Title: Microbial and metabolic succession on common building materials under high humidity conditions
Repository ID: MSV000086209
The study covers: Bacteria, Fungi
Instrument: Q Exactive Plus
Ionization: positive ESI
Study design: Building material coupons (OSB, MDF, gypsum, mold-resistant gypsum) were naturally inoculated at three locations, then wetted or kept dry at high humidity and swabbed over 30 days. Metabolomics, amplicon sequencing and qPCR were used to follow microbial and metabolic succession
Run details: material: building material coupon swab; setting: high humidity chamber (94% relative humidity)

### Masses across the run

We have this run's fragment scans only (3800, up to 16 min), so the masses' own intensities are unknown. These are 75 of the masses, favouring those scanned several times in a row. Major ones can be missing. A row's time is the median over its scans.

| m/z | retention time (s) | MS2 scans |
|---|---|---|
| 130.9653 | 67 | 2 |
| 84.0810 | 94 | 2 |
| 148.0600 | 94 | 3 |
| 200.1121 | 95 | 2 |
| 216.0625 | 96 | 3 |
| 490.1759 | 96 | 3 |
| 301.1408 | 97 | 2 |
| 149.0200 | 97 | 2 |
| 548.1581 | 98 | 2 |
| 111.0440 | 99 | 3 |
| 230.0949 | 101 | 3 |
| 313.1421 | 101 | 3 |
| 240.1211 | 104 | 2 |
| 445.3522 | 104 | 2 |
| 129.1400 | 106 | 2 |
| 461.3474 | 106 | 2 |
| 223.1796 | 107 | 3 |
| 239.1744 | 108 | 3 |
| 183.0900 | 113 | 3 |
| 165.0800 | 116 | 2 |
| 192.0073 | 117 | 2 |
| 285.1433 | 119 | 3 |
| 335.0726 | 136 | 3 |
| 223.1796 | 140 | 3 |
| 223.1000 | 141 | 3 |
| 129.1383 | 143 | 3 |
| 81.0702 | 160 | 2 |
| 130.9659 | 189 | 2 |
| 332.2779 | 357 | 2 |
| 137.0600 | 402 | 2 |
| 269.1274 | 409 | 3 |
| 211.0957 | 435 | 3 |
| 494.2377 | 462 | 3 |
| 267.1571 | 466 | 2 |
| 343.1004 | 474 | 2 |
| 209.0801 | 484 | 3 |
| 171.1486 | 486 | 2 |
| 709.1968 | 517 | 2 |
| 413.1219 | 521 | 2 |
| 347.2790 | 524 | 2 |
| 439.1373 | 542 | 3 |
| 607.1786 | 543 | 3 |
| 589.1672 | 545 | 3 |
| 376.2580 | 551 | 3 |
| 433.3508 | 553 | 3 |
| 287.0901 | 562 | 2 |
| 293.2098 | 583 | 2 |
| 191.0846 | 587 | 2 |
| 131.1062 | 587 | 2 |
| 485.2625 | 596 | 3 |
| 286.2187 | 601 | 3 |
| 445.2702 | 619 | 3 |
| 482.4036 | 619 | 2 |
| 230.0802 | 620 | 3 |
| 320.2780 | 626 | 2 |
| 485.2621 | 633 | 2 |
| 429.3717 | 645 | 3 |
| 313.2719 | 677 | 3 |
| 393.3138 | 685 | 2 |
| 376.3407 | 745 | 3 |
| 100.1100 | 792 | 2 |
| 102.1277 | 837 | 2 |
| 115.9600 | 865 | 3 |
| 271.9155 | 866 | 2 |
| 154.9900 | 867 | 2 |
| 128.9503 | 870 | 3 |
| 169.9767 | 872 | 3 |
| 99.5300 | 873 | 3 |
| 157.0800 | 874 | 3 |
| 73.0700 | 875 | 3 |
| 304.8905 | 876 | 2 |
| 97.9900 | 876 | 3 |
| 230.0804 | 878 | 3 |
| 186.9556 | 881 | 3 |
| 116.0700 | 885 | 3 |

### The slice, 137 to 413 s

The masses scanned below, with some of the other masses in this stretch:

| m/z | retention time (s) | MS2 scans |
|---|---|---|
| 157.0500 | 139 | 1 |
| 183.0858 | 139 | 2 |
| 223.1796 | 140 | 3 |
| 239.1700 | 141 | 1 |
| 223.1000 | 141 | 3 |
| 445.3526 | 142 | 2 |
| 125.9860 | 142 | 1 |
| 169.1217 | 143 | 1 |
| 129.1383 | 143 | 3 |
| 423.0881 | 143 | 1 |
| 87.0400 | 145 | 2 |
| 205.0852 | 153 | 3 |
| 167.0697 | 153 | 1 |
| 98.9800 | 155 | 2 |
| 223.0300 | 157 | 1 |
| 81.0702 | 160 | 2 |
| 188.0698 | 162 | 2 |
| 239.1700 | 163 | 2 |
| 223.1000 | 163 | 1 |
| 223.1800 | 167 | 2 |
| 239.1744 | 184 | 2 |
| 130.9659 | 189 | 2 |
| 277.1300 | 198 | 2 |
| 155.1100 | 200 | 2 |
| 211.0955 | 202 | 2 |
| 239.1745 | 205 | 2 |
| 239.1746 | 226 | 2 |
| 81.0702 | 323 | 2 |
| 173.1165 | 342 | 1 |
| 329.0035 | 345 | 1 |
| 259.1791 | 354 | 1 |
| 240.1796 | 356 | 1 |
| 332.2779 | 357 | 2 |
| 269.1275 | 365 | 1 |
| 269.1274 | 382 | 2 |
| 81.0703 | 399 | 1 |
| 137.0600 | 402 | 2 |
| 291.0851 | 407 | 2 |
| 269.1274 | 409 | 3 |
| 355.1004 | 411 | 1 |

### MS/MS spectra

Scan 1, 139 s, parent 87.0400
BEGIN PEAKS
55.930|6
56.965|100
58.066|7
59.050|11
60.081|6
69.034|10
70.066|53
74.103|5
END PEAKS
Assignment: Unknown.

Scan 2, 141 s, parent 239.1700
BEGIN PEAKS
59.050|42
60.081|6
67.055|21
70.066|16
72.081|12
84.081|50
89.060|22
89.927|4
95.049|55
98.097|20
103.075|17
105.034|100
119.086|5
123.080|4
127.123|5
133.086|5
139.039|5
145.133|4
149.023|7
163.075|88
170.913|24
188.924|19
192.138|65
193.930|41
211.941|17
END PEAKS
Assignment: Low-mass fragments fit 72.081 C4H10N+, 60.081 C3H10N+.

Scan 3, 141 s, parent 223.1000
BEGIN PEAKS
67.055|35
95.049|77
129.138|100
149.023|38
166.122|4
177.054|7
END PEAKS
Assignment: Low-mass fragments fit 67.055 C5H7+.

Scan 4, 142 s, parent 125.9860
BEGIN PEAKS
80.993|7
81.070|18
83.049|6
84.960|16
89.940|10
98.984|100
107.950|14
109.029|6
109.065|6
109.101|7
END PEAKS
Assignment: No confident match or formula.

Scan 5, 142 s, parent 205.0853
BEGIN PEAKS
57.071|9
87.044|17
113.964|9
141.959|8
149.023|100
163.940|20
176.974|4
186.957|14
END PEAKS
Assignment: [M+H-H2O]+ of C12H14O4; a weak lead is Monobutyl phthalate, CCCCOC(=O)c1ccccc1C(=O)O or something close to it. (p = 0.65). Class: Benzene and substituted derivatives.
Annotated peaks: 149.023 C8H5O3+ loss of C4H8 | 87.044 C4H7O2+ | 57.071 C4H9+
Possible structures for C12H14O4 [M+H-H2O]+ (probability): Monobutyl phthalate, CCCCOC(=O)c1ccccc1C(=O)O, p=0.29 | other, p=0.71

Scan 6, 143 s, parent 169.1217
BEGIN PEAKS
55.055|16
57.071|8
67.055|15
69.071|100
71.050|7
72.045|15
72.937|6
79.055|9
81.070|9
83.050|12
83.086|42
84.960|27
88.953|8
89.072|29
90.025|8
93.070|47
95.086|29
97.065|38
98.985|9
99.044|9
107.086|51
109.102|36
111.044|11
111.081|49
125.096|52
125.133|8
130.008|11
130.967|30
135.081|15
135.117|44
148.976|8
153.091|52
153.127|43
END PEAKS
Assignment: Likely formula C10H16O2 ([M+H]+, ion C10H17O2+). (p = 0.75).
Annotated peaks: 153.091 C9H13O2+ loss of CH4 | 135.081 C9H11O+ | 125.133 C9H17+ loss of CO2 | 125.096 C8H13O+ loss of C2H4O | 111.081 C7H11O+ loss of C3H6O | 111.044 C6H7O2+ loss of C4H10 | 109.102 C8H13+ loss of C2H4O2 | 107.086 C8H11+ loss of C2H6O2 | 99.044 C5H7O2+ loss of C5H10 | 97.065 C6H9O+ loss of C4H8O | 95.086 C7H11+ loss of C3H6O2 | 93.070 C7H9+ loss of C3H8O2 | 83.086 C6H11+ loss of C4H6O2 | 83.050 C5H7O+ loss of C5H10O | 81.070 C6H9+ loss of C4H8O2 | 79.055 C6H7+ loss of C4H10O2 | 71.050 C4H7O+ loss of C6H10O | 69.071 C5H9+ | 67.055 C5H7+ | 57.071 C4H9+ | 55.055 C4H7+

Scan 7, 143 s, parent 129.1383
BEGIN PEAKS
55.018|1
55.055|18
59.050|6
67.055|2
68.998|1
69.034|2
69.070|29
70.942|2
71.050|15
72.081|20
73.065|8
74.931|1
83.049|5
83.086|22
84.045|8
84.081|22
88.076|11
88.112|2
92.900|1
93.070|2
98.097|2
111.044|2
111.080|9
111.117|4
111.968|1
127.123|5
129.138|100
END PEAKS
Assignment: Likely formula C7H16N2 ([M+H]+, ion C7H17N2+). (p = 0.82).
Annotated peaks: 129.138 precursor | 98.097 C6H12N+ loss of CH5N | 88.112 C5H14N+ loss of C2H3N | 84.081 C5H10N+ loss of C2H7N | 83.086 C6H11+ loss of CH6N2 | 72.081 C4H10N+ loss of C3H7N | 69.070 C5H9+ loss of C2H8N2 | 67.055 C5H7+ | 55.055 C4H7+ loss of C3H10N2

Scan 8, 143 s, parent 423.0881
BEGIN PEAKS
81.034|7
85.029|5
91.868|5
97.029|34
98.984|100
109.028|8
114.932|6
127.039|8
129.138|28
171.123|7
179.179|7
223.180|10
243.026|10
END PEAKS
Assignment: Likely formula C12H23O14P ([M+H]+, ion C12H24O14P+). (p = 0.87). Class: Organooxygen compounds.
Annotated peaks: 243.026 C6H12O8P+ | 127.039 C6H7O3+ | 109.028 C6H5O2+ | 98.984 H4O4P+ | 97.029 C5H5O2+ | 85.029 C4H5O2+ | 81.034 C5H5O+

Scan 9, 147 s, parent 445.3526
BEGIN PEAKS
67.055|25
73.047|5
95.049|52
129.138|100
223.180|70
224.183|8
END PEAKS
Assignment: Composition C26H45N4O2+; not identified further. (p = 0.98).
Annotated peaks: 223.180 C13H23N2O+ | 129.138 C7H17N2+ | 95.049 C6H7O+ | 67.055 C5H7+

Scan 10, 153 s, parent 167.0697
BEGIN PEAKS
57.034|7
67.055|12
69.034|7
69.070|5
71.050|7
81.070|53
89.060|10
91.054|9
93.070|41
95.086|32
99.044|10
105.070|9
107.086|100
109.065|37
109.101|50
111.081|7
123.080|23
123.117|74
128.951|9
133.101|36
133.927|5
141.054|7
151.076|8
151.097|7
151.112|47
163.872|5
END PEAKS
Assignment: Composition C9H11O3+; not identified further. (p = 1.00).
Annotated peaks: 141.054 C7H9O3+ loss of C2H2 | 123.080 C8H11O+ loss of CO2 | 111.081 C7H11O+ loss of C2O2 | 109.065 C7H9O+ loss of C2H2O2 | 105.070 C8H9+ loss of CH2O3 | 99.044 C5H7O2+ loss of C4H4O | 95.086 C7H11+ loss of C2O3 | 93.070 C7H9+ loss of C2H2O3 | 91.054 C7H7+ loss of C2H4O3 | 81.070 C6H9+ loss of C3H2O3 | 71.050 C4H7O+ loss of C5H4O2 | 69.070 C5H9+ loss of C4H2O3 | 69.034 C4H5O+ loss of C5H6O2 | 67.055 C5H7+ | 57.034 C3H5O+

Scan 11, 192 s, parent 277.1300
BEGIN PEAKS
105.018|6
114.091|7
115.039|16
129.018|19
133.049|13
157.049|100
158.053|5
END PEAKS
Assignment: Composition C13H22KN2O2+; not identified further. Another ion of the same compound would help confirm this. (p = 0.92).
Annotated peaks: 114.091 C6H12NO+

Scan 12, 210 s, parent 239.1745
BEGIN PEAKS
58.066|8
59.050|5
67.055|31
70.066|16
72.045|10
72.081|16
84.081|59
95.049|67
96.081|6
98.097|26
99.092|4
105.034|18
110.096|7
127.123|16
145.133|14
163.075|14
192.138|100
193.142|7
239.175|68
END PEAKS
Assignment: Composition C13H23N2O2+; not identified further. (p = 0.99).
Annotated peaks: 239.175 precursor | 192.138 C12H18NO+ loss of CH5NO | 145.133 C7H17N2O+ loss of C6H6O | 127.123 C7H15N2+ | 110.096 C7H12N+ | 105.034 C7H5O+ | 99.092 C5H11N2+ | 98.097 C6H12N+ | 96.081 C6H10N+ | 95.049 C6H7O+ | 84.081 C5H10N+ | 72.081 C4H10N+ | 72.045 C3H6NO+ | 70.066 C4H8N+ | 67.055 C5H7+ | 59.050 C3H7O+ | 58.066 C3H8N+

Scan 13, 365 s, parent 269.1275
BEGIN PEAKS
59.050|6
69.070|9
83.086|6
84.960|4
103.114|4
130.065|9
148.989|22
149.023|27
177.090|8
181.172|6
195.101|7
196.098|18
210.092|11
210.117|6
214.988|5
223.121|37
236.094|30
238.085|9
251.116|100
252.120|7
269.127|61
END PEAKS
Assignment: Likely formula C16H16N2O2 ([M+H]+, ion C16H17N2O2+). (p = 0.85).
Annotated peaks: 269.127 precursor | 251.116 C16H15N2O+ loss of H2O | 236.094 C15H12N2O+• | 210.092 C14H12NO+ loss of C2H5NO | 196.098 C13H12N2+• | 177.090 C11H13O2+ loss of C5H4N2 | 130.065 C9H8N+ | 83.086 C6H11+ | 69.070 C5H9+ | 59.050 C3H7O+
Possible structures for C16H16N2O2 [M+H]+ (probability): Rugulovasine B, CNC1Cc2c[nH]c3cccc(c23)C12C=C(C)C(=O)O2, p=0.14 | CC1=CC2(O)c3cccc4[nH]cc(c34)CC2N(C)C1=O, p=0.14 | CN1CC(C(=O)O)=CC2c3cccc4[nH]cc(c34)CC21, p=0.03 | other, p=0.69

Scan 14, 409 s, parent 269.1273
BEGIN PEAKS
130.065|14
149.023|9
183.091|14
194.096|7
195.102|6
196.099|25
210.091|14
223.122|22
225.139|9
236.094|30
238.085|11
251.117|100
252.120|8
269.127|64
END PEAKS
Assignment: Likely formula C16H16N2O2 ([M+H]+, ion C16H17N2O2+). (p = 0.87).
Annotated peaks: 269.127 precursor | 251.117 C16H15N2O+ loss of H2O | 238.085 C15H12NO2+ loss of CH5N | 236.094 C15H12N2O+• | 225.139 C15H17N2+ loss of CO2 | 223.122 C15H15N2+ loss of CH2O2 | 210.091 C14H12NO+ loss of C2H5NO | 196.099 C13H12N2+• | 194.096 C14H12N+ loss of C2H5NO2 | 183.091 C12H11N2+ loss of C4H6O2 | 130.065 C9H8N+
Possible structures for C16H16N2O2 [M+H]+ (probability): Rugulovasine B, CNC1Cc2c[nH]c3cccc(c23)C12C=C(C)C(=O)O2, p=0.48 | CC1=CC2(O)c3cccc4[nH]cc(c34)CC2N(C)C1=O, p=0.17 | other, p=0.35

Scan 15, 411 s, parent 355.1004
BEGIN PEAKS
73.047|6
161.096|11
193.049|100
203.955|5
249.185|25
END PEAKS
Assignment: Likely formula C16H18O9 ([M+H]+, ion C16H19O9+). (p = 0.74).
Annotated peaks: 193.049 C10H9O4+ | 161.096 C11H13O+

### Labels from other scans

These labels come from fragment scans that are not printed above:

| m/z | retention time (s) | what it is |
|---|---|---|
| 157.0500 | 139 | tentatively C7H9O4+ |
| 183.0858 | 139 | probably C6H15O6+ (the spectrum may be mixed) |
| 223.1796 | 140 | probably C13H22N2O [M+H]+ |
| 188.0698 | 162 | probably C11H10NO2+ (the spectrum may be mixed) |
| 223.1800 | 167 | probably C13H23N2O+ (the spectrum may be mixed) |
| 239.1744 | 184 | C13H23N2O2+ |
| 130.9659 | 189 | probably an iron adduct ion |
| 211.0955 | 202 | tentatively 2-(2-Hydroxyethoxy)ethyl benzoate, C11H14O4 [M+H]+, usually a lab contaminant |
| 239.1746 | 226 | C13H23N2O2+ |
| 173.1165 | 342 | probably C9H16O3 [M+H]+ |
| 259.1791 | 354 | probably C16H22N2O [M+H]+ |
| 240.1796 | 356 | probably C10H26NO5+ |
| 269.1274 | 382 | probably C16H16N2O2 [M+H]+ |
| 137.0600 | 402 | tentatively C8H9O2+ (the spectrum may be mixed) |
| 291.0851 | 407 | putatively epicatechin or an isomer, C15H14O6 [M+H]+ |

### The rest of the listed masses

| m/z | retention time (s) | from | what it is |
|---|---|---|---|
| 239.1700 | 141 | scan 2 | unlabelled |
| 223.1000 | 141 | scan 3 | unlabelled |
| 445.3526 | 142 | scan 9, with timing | probably [2M+H]+ of the molecule that gives 223.1796 (C13H22N2O) |
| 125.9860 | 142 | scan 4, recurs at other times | unlabelled (perhaps background, or a peak's tail) |
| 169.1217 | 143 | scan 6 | probably C10H16O2 [M+H]+ |
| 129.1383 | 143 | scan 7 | probably C7H16N2 [M+H]+ |
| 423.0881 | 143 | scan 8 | probably C12H23O14P [M+H]+ |
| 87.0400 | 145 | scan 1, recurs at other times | unlabelled (perhaps background, or a peak's tail) |
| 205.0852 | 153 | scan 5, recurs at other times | tentatively Monobutyl phthalate or an isomer, C12H14O4 [M+H-H2O]+, usually a lab contaminant (perhaps background, or a peak's tail) |
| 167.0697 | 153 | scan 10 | C9H11O3+ |
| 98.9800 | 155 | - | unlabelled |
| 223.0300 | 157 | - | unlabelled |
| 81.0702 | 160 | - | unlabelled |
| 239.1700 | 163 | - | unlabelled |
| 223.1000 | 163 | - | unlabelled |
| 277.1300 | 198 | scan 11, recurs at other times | probably C13H22KN2O2+ (perhaps background, or a peak's tail) |
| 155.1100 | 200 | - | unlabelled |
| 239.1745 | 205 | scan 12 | C13H23N2O2+ |
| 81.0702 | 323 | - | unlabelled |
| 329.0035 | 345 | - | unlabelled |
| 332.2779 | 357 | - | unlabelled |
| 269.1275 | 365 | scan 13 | probably C16H16N2O2 [M+H]+ |
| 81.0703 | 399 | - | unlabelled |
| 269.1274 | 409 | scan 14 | probably C16H16N2O2 [M+H]+ |
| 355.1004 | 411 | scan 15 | probably C16H18O9 [M+H]+ |

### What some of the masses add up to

- At 140 s, 2 masses probably come from one molecule, C13H22N2O: 223.1796 [M+H]+ and 445.3526 [2M+H]+.